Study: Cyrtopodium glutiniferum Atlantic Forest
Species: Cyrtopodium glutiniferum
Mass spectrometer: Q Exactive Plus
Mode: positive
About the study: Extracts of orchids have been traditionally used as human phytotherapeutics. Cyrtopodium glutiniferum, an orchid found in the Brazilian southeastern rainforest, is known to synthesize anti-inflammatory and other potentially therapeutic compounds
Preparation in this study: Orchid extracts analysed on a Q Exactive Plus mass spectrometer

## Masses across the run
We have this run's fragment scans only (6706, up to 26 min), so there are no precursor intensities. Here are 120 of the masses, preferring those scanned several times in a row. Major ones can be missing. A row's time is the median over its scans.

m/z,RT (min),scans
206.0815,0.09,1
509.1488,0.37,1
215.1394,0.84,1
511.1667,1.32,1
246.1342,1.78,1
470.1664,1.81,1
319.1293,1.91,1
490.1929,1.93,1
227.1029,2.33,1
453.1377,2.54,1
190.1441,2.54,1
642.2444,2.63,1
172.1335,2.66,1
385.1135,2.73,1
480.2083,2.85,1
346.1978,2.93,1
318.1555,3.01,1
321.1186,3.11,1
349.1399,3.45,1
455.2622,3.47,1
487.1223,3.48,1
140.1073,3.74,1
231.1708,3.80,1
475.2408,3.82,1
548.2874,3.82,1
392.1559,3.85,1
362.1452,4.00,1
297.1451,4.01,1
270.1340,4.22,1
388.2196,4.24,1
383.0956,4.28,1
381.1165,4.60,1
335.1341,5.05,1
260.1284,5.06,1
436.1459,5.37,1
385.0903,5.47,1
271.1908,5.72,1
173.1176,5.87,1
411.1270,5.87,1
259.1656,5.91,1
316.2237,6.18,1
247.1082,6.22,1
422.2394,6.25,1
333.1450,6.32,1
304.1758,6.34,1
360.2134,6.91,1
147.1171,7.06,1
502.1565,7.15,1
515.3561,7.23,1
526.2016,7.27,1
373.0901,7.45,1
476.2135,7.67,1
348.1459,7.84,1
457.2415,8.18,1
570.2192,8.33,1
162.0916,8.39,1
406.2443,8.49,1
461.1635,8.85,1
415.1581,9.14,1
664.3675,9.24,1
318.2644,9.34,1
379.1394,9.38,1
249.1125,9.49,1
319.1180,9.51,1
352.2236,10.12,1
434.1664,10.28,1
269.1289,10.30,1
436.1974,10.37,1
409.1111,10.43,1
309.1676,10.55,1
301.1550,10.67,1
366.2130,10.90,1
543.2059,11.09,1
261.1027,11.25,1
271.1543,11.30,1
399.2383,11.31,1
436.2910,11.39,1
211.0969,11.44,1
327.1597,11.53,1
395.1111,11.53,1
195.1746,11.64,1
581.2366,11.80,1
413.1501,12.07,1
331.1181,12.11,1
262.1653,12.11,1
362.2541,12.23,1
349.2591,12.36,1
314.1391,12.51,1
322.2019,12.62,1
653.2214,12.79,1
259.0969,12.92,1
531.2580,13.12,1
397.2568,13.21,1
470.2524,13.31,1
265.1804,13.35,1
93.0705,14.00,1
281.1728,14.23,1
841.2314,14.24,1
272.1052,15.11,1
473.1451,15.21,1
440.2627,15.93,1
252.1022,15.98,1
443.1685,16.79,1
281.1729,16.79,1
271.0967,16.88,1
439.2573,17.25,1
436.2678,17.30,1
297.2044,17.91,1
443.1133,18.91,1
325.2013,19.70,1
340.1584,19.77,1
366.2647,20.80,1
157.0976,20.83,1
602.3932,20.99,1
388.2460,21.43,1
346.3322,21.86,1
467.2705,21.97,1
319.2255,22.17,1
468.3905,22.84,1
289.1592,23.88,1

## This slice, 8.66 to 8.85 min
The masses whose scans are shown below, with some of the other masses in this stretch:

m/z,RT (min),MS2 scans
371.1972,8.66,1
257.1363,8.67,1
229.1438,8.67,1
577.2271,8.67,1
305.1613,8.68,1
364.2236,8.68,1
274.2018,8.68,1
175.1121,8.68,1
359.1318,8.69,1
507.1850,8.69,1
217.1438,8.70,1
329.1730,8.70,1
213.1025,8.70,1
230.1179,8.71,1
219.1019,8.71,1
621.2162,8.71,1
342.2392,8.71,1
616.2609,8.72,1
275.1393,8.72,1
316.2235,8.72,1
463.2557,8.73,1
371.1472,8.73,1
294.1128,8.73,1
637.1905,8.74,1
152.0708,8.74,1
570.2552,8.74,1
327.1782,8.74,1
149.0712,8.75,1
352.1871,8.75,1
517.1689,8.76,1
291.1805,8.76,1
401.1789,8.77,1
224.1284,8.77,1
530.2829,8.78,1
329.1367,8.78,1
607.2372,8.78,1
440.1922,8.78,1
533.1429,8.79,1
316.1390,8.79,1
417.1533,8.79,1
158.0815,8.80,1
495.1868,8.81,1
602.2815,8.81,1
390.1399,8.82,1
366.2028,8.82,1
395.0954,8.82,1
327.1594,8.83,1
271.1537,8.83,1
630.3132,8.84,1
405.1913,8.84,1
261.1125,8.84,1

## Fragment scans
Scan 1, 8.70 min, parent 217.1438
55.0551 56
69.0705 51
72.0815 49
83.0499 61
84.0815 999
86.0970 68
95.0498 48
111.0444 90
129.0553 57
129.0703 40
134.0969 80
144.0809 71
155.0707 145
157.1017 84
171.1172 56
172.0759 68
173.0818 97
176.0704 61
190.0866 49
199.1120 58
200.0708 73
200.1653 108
Low-mass fragments fit 173.0818 C8H13O4+, 134.0969 C9H12N+, 129.0553 C6H9O3+, 86.0970 C5H12N+, 84.0815 C5H10N+, 83.0499 C5H7O+, 69.0705 C5H9+. Often a marker: 84.0815 (lysine or pipecolate immonium); isomers are possible. Formula: undetermined. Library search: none.

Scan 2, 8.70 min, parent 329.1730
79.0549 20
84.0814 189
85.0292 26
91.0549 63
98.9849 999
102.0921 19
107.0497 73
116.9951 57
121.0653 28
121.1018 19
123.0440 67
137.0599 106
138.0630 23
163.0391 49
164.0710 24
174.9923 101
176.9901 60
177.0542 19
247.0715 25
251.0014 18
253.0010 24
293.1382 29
Low-mass fragments fit 107.0497 C7H7O+, 91.0549 C7H7+, 84.0814 C5H10N+. Often a marker: 84.0814 (lysine or pipecolate immonium); isomers are possible. Formula: undetermined. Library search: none.

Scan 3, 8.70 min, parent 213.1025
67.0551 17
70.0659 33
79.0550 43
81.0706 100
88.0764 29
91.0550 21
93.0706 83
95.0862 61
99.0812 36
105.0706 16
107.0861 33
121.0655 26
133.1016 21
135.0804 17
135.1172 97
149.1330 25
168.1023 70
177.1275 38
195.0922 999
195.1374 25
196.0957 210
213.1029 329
Likely formula C13H12N2O ([M+H]+, ion C13H13N2O+). (p = 0.96).
Chance of each structure for C13H12N2O [M+H]+: 28% Cordysinin C, CC(O)c1nccc2c1[nH]c1ccccc12 | 6% 1-(9H-pyrido[3,4-b]indol-3-yl)ethanol, CC(O)c1cc2c(cn1)[nH]c1ccccc12 | 5% 2-(9H-beta-Carbolin-1-yl)ethanol, OCCc1nccc2c1[nH]c1ccccc12 | 61% none of these
Peak formulas, by exact mass: 79.0550 C6H7+ (loss of C7H6N2O) | 81.0706 C6H9+ (loss of C7H4N2O) | 93.0706 C7H9+ (loss of C6H4N2O) | 195.0922 C13H11N2+ (loss of H2O) | 213.1029 precursor

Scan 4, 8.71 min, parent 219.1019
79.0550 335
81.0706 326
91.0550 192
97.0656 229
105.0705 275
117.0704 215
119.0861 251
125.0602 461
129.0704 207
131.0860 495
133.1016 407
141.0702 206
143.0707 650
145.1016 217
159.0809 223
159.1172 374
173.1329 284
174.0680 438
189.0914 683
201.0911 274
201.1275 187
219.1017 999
Neutral losses: H2O to 201.0911, CH2O to 189.0914, C2H4O2 to 159.0809, C3H2O3 to 133.1016. Low-mass fragments fit 159.1172 C12H15+, 159.0809 C11H11O+, 145.1016 C11H13+, 141.0702 C11H9+, 133.1016 C10H13+, 131.0860 C10H11+, 129.0704 C10H9+, 125.0602 C7H9O2+, 119.0861 C9H11+, 117.0704 C9H9+, 105.0705 C8H9+, 97.0656 C6H9O+, 91.0550 C7H7+, 81.0706 C6H9+, 79.0550 C6H7+. Often a marker: 91.0550 (benzyl or tropylium); isomers are possible. Formula: undetermined. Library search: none.

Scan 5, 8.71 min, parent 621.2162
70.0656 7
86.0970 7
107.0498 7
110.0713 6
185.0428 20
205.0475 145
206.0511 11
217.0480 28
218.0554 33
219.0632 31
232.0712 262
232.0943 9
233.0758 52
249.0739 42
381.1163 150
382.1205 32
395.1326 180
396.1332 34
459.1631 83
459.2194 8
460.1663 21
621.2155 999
Likely formula C28H38O14 ([M+Na]+, ion C28H38NaO14+). (p = 0.95).
Chance of each structure for C28H38O14 [M+Na]+: 44% COc1cc(C=CCO)cc(OC)c1OC(CO)C(O)c1cc(OC)c(OC2OC(CO)C(O)C(O)C2O)c(OC)c1 | 4% COc1cc(C(O)C(COC2OC(CO)C(O)C(O)C2O)Oc2c(OC)cc(CC=CO)cc2OC)cc(OC)c1O | 4% COc1cc(OC(CO)C(O)c2cc(OC)c(OC3OC(CO)C(O)C(O)C3O)c(OC)c2)c(OC)cc1C=CCO | 48% none of these
Peak formulas, by exact mass: 185.0428 C6H10NaO5+ | 205.0475 C9H10NaO4+ | 217.0480 C10H10NaO4+ | 218.0554 C10H11NaO4+• | 219.0632 C10H12NaO4+ | 232.0712 C11H13NaO4+• | 249.0739 C11H14NaO5+ | 395.1326 C17H24NaO9+ | 621.2155 precursor

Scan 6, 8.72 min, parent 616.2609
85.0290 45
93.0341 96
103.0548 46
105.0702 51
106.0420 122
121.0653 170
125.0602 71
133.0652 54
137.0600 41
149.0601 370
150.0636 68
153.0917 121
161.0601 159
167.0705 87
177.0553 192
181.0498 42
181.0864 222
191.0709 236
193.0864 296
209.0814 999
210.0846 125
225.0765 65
Elutes with scan 5, and together they fit one molecule, C28H38O14, as [M+Na]+ there and [M+NH4]+ here. Tentatively COc1cc(C=CCO)cc(OC)c1OC(CO)C(O)c1cc(OC)c(OC2OC(CO)C(O)C(O)C2O)c(OC)c1 or a related isomer (C28H38O14, [M+NH4]+). (p = 0.51).
Peak formulas, by exact mass: 85.0290 C4H5O2+ | 93.0341 C6H5O+ | 103.0548 C8H7+ | 105.0702 C8H9+ | 106.0420 C7H6O+• | 121.0653 C8H9O+ | 125.0602 C7H9O2+ | 133.0652 C9H9O+ | 137.0600 C8H9O2+ | 149.0601 C9H9O2+ | 153.0917 C9H13O2+ | 161.0601 C10H9O2+ | 167.0705 C9H11O3+ | 177.0553 C10H9O3+ | 181.0498 C9H9O4+ | 181.0864 C10H13O3+ | 191.0709 C11H11O3+ | 193.0864 C11H13O3+ | 209.0814 C11H13O4+ | 225.0765 C11H13O5+

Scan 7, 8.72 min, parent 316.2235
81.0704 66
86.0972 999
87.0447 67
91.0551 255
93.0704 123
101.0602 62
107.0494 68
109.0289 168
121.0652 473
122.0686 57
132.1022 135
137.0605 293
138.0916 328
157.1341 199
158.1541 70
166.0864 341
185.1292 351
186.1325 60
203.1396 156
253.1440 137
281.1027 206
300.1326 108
Likely formula C15H29N3O4 ([M+H]+, ion C15H30N3O4+). A better scan would help confirm this. (p = 0.88).
Chance of each structure for C15H29N3O4 [M+H]+: 11% Leu-Ala-Leu, CC(C)CC(N)C(=O)NC(C)C(=O)NC(CC(C)C)C(=O)O | 89% none of these
Peak formulas, by exact mass: 81.0704 C6H9+ | 86.0972 C5H12N+ | 87.0447 C4H7O2+ | 91.0551 C7H7+ | 93.0704 C7H9+ | 101.0602 C5H9O2+ | 107.0494 C7H7O+ | 109.0289 C6H5O2+ | 121.0652 C8H9O+ | 132.1022 C6H14NO2+ (loss of C9H16N2O2) | 137.0605 C8H9O2+ | 138.0916 C8H12NO+ (loss of C7H18N2O3) | 157.1341 C8H17N2O+ (loss of C7H13NO3) | 158.1541 C9H20NO+ (loss of C6H10N2O3) | 166.0864 C9H12NO2+ | 185.1292 C9H17N2O2+ (loss of C6H13NO2) | 203.1396 C9H19N2O3+ (loss of C6H11NO)

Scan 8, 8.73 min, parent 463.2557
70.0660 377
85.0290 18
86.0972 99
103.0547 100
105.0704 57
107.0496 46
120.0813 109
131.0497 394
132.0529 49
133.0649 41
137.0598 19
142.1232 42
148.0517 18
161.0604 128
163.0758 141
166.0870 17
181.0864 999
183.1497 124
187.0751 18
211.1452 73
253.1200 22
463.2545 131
Tentative composition C23H35N4O6+. (p = 0.58).
Peak formulas, by exact mass: 70.0660 C4H8N+ | 86.0972 C5H12N+ | 103.0547 C8H7+ | 105.0704 C8H9+ | 107.0496 C7H7O+ | 120.0813 C8H10N+ | 131.0497 C9H7O+ | 133.0649 C9H9O+ | 142.1232 C8H16NO+ | 161.0604 C10H9O2+ | 163.0758 C10H11O2+ | 181.0864 C10H13O3+ | 183.1497 C10H19N2O+ | 211.1452 C11H19N2O2+ | 463.2545 precursor

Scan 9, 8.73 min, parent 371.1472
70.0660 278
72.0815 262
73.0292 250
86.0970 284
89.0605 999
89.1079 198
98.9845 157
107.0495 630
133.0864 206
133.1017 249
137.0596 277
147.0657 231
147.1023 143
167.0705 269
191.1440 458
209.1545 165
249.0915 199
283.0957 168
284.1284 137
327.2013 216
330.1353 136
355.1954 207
Low-mass fragments fit 147.1023 C7H15O3+, 147.0657 C6H11O4+, 133.1017 C10H13+, 133.0864 C6H13O3+, 107.0495 C7H7O+, 89.1079 C4H13N2+, 89.0605 C4H9O2+, 86.0970 C5H12N+, 73.0292 C3H5O2+, 72.0815 C4H10N+. Often a marker: 133.0864 (polyethylene glycol unit), 89.0605 (polyethylene glycol unit), 86.0970 (leucine or isoleucine immonium); isomers are possible. Formula: undetermined. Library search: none.

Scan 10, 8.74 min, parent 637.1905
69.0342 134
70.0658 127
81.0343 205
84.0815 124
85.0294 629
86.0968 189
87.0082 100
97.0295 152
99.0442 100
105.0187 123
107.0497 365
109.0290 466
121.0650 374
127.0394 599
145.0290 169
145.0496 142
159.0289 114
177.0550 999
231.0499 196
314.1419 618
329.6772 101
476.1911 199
Elutes with scan 6, and together they fit one molecule, C28H38O14, as [M+NH4]+ there and [M+K]+ here. From this scan alone: Low-mass fragments fit 127.0394 C6H7O3+, 121.0650 C8H9O+, 109.0290 C6H5O2+, 107.0497 C7H7O+, 105.0187 C3H5O4+, 99.0442 C5H7O2+, 87.0082 C3H3O3+, 86.0968 C5H12N+, 84.0815 C5H10N+, 81.0343 C5H5O+, 70.0658 C4H8N+, 69.0342 C4H5O+. Often a marker: 86.0968 (leucine or isoleucine immonium); isomers are possible. Formula: undetermined. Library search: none.

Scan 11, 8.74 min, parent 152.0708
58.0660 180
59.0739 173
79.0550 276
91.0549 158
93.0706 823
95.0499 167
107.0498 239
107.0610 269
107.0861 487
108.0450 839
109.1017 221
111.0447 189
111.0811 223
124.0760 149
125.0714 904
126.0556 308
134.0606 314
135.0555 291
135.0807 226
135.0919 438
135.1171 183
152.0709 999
The ion is C8H10NO2+. (p = 0.99).
Peak formulas, by exact mass: 79.0550 C6H7+ (loss of C2H3NO2) | 91.0549 C7H7+ (loss of CH3NO2) | 93.0706 C7H9+ (loss of CHNO2) | 95.0499 C6H7O+ (loss of C2H3NO) | 107.0498 C7H7O+ (loss of CH3NO) | 108.0450 C6H6NO+ (loss of C2H4O) | 111.0447 C6H7O2+ (loss of C2H3N) | 124.0760 C7H10NO+ (loss of CO) | 126.0556 C6H8NO2+ (loss of C2H2) | 134.0606 C8H8NO+ (loss of H2O) | 152.0709 precursor

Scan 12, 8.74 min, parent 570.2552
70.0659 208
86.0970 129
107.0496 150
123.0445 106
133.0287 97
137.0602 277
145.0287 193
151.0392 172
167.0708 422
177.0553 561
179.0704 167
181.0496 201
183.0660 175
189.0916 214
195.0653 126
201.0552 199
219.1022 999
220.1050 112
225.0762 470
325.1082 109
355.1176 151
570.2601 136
The ion is C27H40NO12+. (p = 0.99).
Peak formulas, by exact mass: 107.0496 C7H7O+ | 123.0445 C7H7O2+ | 133.0287 C8H5O2+ | 137.0602 C8H9O2+ | 145.0287 C9H5O2+ | 151.0392 C8H7O3+ | 167.0708 C9H11O3+ | 177.0553 C10H9O3+ | 179.0704 C10H11O3+ | 181.0496 C9H9O4+ | 183.0660 C9H11O4+ | 189.0916 C12H13O2+ | 195.0653 C10H11O4+ | 201.0552 C12H9O3+ | 219.1022 C13H15O3+ | 225.0762 C11H13O5+ | 570.2601 precursor

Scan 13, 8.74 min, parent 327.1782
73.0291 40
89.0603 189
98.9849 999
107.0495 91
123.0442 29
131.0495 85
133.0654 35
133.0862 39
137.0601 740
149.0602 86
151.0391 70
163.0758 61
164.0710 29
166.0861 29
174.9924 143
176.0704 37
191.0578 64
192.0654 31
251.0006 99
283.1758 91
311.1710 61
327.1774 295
Tentative composition C15H28NaO6+. This spectrum alone may not be enough to confirm it. (p = 0.51).
Peak formulas, by exact mass: 89.0603 C4H9O2+ | 107.0495 C7H7O+ | 131.0495 C9H7O+ | 137.0601 C8H9O2+ | 149.0602 C9H9O2+ | 151.0391 C8H7O3+ | 163.0758 C10H11O2+ | 327.1774 precursor

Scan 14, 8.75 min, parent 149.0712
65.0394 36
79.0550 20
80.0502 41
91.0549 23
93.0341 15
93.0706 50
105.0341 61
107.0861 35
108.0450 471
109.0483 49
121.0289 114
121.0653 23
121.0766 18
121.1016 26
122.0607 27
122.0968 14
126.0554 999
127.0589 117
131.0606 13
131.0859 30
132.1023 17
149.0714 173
Tentative composition C8H9N2O+. Some main peaks are unassigned, so the spectrum may be mixed.

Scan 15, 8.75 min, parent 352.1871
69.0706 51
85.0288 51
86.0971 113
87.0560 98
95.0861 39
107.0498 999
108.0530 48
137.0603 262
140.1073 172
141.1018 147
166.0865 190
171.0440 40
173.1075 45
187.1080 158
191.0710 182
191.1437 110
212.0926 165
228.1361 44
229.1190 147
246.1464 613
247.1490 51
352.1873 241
Likely formula C17H25N3O5 ([M+H]+, ion C17H26N3O5+). (p = 0.87).
Peak formulas, by exact mass: 69.0706 C5H9+ | 85.0288 C4H5O2+ | 86.0971 C5H12N+ | 87.0560 C3H7N2O+ | 107.0498 C7H7O+ | 137.0603 C8H9O2+ | 140.1073 C8H14NO+ | 166.0865 C9H12NO2+ (loss of C8H14N2O3) | 173.1075 C11H13N2+ (loss of C6H13NO5) | 187.1080 C8H15N2O3+ (loss of C9H11NO2) | 191.0710 C11H11O3+ (loss of C6H15N3O2) | 191.1437 C13H19O+ (loss of C4H7N3O4) | 212.0926 C10H14NO4+ (loss of C7H12N2O) | 228.1361 C10H18N3O3+ (loss of C7H8O2) | 229.1190 C10H17N2O4+ (loss of C7H9NO) | 246.1464 C10H20N3O4+ (loss of C7H6O) | 352.1873 precursor

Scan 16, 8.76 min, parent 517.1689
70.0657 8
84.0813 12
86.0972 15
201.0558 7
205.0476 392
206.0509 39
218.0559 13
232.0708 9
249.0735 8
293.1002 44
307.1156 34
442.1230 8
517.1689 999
Likely formula C24H30O11 ([M+Na]+, ion C24H30NaO11+). (p = 0.78).
Peak formulas, by exact mass: 205.0476 C9H10NaO4+ | 293.1002 C13H18NaO6+ | 517.1689 precursor

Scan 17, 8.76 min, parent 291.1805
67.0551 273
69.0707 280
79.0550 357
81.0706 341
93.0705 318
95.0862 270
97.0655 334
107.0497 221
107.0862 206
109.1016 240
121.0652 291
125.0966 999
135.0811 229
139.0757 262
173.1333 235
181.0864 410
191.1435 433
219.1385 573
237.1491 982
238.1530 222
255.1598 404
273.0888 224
Likely formula C14H26O6 ([M+H]+, ion C14H27O6+). (p = 0.99).
Peak formulas, by exact mass: 67.0551 C5H7+ | 69.0707 C5H9+ | 79.0550 C6H7+ | 81.0706 C6H9+ | 93.0705 C7H9+ | 95.0862 C7H11+ (loss of C7H16O6) | 97.0655 C6H9O+ (loss of C8H18O5) | 107.0497 C7H7O+ | 107.0862 C8H11+ | 109.1016 C8H13+ (loss of C6H14O6) | 121.0652 C8H9O+ | 125.0966 C8H13O+ (loss of C6H14O5) | 135.0811 C9H11O+ | 139.0757 C8H11O2+ | 173.1333 C13H17+ | 191.1435 C13H19O+ | 219.1385 C14H19O2+ | 237.1491 C14H21O3+ (loss of 3 H2O) | 255.1598 C14H23O4+ (loss of 2 H2O)

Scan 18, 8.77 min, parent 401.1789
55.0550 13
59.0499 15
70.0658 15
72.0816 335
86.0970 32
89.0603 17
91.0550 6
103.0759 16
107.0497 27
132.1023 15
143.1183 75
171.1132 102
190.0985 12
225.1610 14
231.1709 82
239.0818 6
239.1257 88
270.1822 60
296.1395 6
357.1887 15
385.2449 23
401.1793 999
Tentative composition C17H30NaO9+. This ion alone may not settle the call.

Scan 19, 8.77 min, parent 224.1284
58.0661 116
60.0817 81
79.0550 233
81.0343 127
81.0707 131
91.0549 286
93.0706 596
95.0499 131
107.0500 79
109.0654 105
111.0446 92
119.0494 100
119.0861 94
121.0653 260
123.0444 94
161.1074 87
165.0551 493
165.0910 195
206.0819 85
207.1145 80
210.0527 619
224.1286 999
Tentative composition C12H18NO3+. (p = 0.88).
Peak formulas, by exact mass: 58.0661 C3H8N+ (loss of C9H10O3) | 60.0817 C3H10N+ (loss of C9H8O3) | 79.0550 C6H7+ (loss of C6H11NO3) | 81.0343 C5H5O+ (loss of C7H13NO2) | 81.0707 C6H9+ (loss of C6H9NO3) | 91.0549 C7H7+ (loss of C5H11NO3) | 93.0706 C7H9+ (loss of C5H9NO3) | 95.0499 C6H7O+ (loss of C6H11NO2) | 107.0500 C7H7O+ (loss of C5H11NO2) | 109.0654 C7H9O+ (loss of C5H9NO2) | 111.0446 C6H7O2+ (loss of C6H11NO) | 119.0494 C8H7O+ (loss of C4H11NO2) | 119.0861 C9H11+ (loss of C3H7NO3) | 121.0653 C8H9O+ (loss of C4H9NO2) | 123.0444 C7H7O2+ (loss of C5H11NO) | 165.0551 C9H9O3+ (loss of C3H9N) | 165.0910 C10H13O2+ (loss of C2H5NO) | 224.1286 precursor

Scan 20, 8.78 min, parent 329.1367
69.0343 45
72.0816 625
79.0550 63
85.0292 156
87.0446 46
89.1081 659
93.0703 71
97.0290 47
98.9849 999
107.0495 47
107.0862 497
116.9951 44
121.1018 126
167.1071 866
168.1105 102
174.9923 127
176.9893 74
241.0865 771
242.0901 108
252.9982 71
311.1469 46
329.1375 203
Appears at about the same time as scan 17, and together they fit one molecule, C14H26O6, as [M+H]+ there and [M+K]+ here. The ion is then C14H26KO6+.
Peak formulas, by exact mass: 69.0343 C4H5O+ | 79.0550 C6H7+ | 85.0292 C4H5O2+ | 87.0446 C4H7O2+ | 93.0703 C7H9+ | 97.0290 C5H5O2+ | 98.9849 C2H4KO2+ | 107.0495 C7H7O+ | 107.0862 C8H11+ | 116.9951 C2H6KO3+ | 121.1018 C9H13+ | 167.1071 C10H15O2+ | 329.1375 precursor

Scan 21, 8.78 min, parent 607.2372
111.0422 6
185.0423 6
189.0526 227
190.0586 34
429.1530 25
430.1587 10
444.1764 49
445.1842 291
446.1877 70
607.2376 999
Likely formula C28H40O13 ([M+Na]+, ion C28H40NaO13+).

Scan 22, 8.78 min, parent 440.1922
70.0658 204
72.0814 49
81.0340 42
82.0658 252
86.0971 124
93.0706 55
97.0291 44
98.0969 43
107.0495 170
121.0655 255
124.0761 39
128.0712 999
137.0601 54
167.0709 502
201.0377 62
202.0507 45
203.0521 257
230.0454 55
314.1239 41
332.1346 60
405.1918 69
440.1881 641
Low-mass fragments fit 128.0712 C6H10NO2+, 121.0655 C8H9O+, 107.0495 C7H7O+, 93.0706 C7H9+, 86.0971 C5H12N+, 82.0658 C5H8N+, 70.0658 C4H8N+. Often a marker: 70.0658 (proline immonium); isomers are possible. Formula: undetermined. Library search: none.

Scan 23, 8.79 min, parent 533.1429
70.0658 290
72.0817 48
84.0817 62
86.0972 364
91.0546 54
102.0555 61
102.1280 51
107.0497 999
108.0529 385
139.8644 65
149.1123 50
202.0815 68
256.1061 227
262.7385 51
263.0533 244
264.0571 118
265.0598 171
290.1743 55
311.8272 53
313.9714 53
Appears at about the same time as scan 16, and the two masses fit one molecule, C24H30O11, as [M+Na]+ there and [M+K]+ here. Going by this scan only: Low-mass fragments fit 107.0497 C7H7O+, 102.1280 C6H16N+, 102.0555 C4H8NO2+, 91.0546 C7H7+, 86.0972 C5H12N+, 84.0817 C5H10N+, 70.0658 C4H8N+. Often a marker: 86.0972 (leucine or isoleucine immonium), 70.0658 (proline immonium); isomers are possible. Formula: undetermined. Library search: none.

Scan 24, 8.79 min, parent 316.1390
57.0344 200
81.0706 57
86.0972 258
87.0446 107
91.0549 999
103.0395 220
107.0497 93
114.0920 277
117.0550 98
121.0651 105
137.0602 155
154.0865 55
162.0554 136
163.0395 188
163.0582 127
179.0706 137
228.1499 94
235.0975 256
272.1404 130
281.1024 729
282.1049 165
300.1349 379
The ion is C14H22NO7+. (p = 0.98).
Peak formulas, by exact mass: 57.0344 C3H5O+ | 81.0706 C6H9+ | 87.0446 C4H7O2+ | 91.0549 C7H7+ | 103.0395 C4H7O3+ | 107.0497 C7H7O+ | 117.0550 C5H9O3+ (loss of C9H13NO4) | 121.0651 C8H9O+ (loss of C6H13NO6) | 137.0602 C8H9O2+ (loss of C6H13NO5) | 154.0865 C8H12NO2+ (loss of C6H10O5) | 162.0554 C9H8NO2+ | 163.0395 C9H7O3+ | 179.0706 C10H11O3+ (loss of C4H11NO4) | 235.0975 C13H15O4+

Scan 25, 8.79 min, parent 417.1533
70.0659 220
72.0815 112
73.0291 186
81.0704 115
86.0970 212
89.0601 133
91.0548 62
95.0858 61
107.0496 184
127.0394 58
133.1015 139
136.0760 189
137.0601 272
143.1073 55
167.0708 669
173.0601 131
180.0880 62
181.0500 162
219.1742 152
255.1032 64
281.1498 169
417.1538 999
Low-mass fragments fit 143.1073 C8H15O2+, 136.0760 C8H10NO+, 133.1015 C10H13+, 127.0394 C6H7O3+, 107.0496 C7H7O+, 95.0858 C7H11+, 91.0548 C7H7+, 89.0601 C4H9O2+, 86.0970 C5H12N+, 81.0704 C6H9+, 73.0291 C3H5O2+, 72.0815 C4H10N+, 70.0659 C4H8N+. Often a marker: 136.0760 (tyrosine immonium), 89.0601 (polyethylene glycol unit), 86.0970 (leucine or isoleucine immonium); isomers are possible. Formula: undetermined. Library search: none.

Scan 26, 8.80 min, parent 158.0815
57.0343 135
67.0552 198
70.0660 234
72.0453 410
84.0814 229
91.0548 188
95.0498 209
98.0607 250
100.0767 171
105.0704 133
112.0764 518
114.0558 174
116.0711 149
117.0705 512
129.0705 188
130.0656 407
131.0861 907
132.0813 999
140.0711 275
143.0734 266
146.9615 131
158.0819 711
Likely formula C7H11NO3 ([M+H]+, ion C7H12NO3+).

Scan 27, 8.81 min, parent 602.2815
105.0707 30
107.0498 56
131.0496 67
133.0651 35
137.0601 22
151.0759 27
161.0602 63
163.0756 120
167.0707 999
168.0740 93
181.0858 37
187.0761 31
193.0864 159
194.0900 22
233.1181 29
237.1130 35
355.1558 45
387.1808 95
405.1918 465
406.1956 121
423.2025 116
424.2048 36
Elutes with scan 21, and the two masses fit one molecule, C28H40O13, as [M+Na]+ there and [M+NH4]+ here. Tentatively COc1cc(CC(CO)C(COC2OC(CO)C(O)C(O)C2O)Cc2cc(OC)c(O)c(OC)c2)cc(OC)c1O or a related isomer (C28H40O13, [M+NH4]+). (p = 0.51).
Chance of each structure for C28H40O13 [M+NH4]+: 23% COc1cc(CC(CO)C(COC2OC(CO)C(O)C(O)C2O)Cc2cc(OC)c(O)c(OC)c2)cc(OC)c1O | 4% COCC(Cc1cc(OC)c(O)c(OC)c1)C(COC1OC(CO)C(O)C(O)C1O)Cc1cc(O)c(O)c(OC)c1 | 3% COc1cc(CC(CO)C(CO)Cc2cc(OC)c(OC3OC(CO)C(O)C(O)C3O)c(OC)c2)cc(OC)c1O | 70% none of these
Peak formulas, by exact mass: 107.0498 C7H7O+ | 131.0496 C9H7O+ | 161.0602 C10H9O2+ | 163.0756 C10H11O2+ | 167.0707 C9H11O3+ | 193.0864 C11H13O3+ | 405.1918 C22H29O7+ (loss of C6H15NO6) | 423.2025 C22H31O8+ (loss of C6H13NO5)

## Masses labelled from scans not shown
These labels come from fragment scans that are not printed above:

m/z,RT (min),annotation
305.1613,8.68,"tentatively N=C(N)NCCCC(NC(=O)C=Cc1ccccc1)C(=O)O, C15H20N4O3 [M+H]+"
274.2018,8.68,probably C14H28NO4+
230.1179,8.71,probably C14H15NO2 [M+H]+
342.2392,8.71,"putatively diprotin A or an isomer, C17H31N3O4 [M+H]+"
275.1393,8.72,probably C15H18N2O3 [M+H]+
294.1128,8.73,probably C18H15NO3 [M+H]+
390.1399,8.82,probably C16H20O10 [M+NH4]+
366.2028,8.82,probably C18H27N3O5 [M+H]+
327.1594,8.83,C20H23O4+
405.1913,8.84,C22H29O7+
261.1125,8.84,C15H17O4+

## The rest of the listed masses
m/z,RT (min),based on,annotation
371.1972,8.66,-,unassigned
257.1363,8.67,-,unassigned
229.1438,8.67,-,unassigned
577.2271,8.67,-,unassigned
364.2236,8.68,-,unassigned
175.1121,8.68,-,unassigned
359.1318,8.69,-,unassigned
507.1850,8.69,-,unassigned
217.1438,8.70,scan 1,unassigned
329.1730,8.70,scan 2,unassigned
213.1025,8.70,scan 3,probably C13H12N2O [M+H]+
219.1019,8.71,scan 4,unassigned
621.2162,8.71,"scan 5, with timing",probably [M+Na]+ of the molecule that gives 616.2609 (C28H38O14)
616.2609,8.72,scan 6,"tentatively COc1cc(C=CCO)cc(OC)c1OC(CO)C(O)c1cc(OC)c(OC2OC(CO)C(O)C(O)C2O)c(OC)c1 or an isomer, C28H38O14 [M+NH4]+"
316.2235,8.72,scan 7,probably C15H29N3O4 [M+H]+
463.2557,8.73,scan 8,tentatively C23H35N4O6+
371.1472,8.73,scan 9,unassigned
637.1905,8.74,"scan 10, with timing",probably [M+K]+ of the molecule that gives 616.2609 (C28H38O14)
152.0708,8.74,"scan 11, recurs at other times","C8H10NO2+ (perhaps background, or a peak's tail)"
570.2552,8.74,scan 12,C27H40NO12+
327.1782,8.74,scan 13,tentatively C15H28NaO6+
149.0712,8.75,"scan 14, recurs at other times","tentatively C8H9N2O+ (the spectrum may be mixed) (perhaps background, or a peak's tail)"
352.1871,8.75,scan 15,probably C17H25N3O5 [M+H]+
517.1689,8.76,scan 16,probably C24H30O11 [M+Na]+
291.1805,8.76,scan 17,probably C14H26O6 [M+H]+
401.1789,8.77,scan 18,tentatively C17H30NaO9+
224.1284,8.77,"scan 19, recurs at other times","tentatively C12H18NO3+ (perhaps background, or a peak's tail)"
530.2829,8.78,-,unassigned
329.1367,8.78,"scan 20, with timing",probably [M+K]+ of the molecule that gives 291.1805 (C14H26O6)
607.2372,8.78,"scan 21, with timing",probably [M+Na]+ of the molecule that gives 602.2815 (C28H40O13)
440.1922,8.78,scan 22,unassigned
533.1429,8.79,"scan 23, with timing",probably [M+K]+ of the molecule that gives 517.1689 (C24H30O11)
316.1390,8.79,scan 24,C14H22NO7+
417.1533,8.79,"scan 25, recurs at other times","unassigned (perhaps background, or a peak's tail)"
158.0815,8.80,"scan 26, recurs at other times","probably C7H11NO3 [M+H]+ (perhaps background, or a peak's tail)"
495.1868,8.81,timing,probably [M+H]+ of the molecule that gives 517.1689 (C24H30O11)
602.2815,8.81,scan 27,"tentatively COc1cc(CC(CO)C(COC2OC(CO)C(O)C(O)C2O)Cc2cc(OC)c(O)c(OC)c2)cc(OC)c1O or an isomer, C28H40O13 [M+NH4]+"
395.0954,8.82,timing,probably [M+Na]+ of the molecule that gives 390.1399 (C16H20O10)
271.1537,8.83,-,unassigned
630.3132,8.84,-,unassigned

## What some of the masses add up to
- At 8.72 min, 3 masses probably come from one molecule, tentatively COc1cc(C=CCO)cc(OC)c1OC(CO)C(O)c1cc(OC)c(OC2OC(CO)C(O)C(O)C2O)c(OC)c1 or an isomer (C28H38O14): 616.2609 [M+NH4]+, 621.2162 [M+Na]+ and 637.1905 [M+K]+.
- At 8.76 min, 3 masses probably come from one molecule, C24H30O11: 517.1689 [M+Na]+, 495.1868 [M+H]+ and 533.1429 [M+K]+.
- At 8.76 min, 2 masses probably come from one molecule, C14H26O6: 291.1805 [M+H]+ and 329.1367 [M+K]+.
- At 8.81 min, 2 masses probably come from one molecule, tentatively COc1cc(CC(CO)C(COC2OC(CO)C(O)C(O)C2O)Cc2cc(OC)c(O)c(OC)c2)cc(OC)c1O or an isomer (C28H40O13): 602.2815 [M+NH4]+ and 607.2372 [M+Na]+.
- At 8.82 min, 2 masses probably come from one molecule, C16H20O10: 390.1399 [M+NH4]+ and 395.0954 [M+Na]+.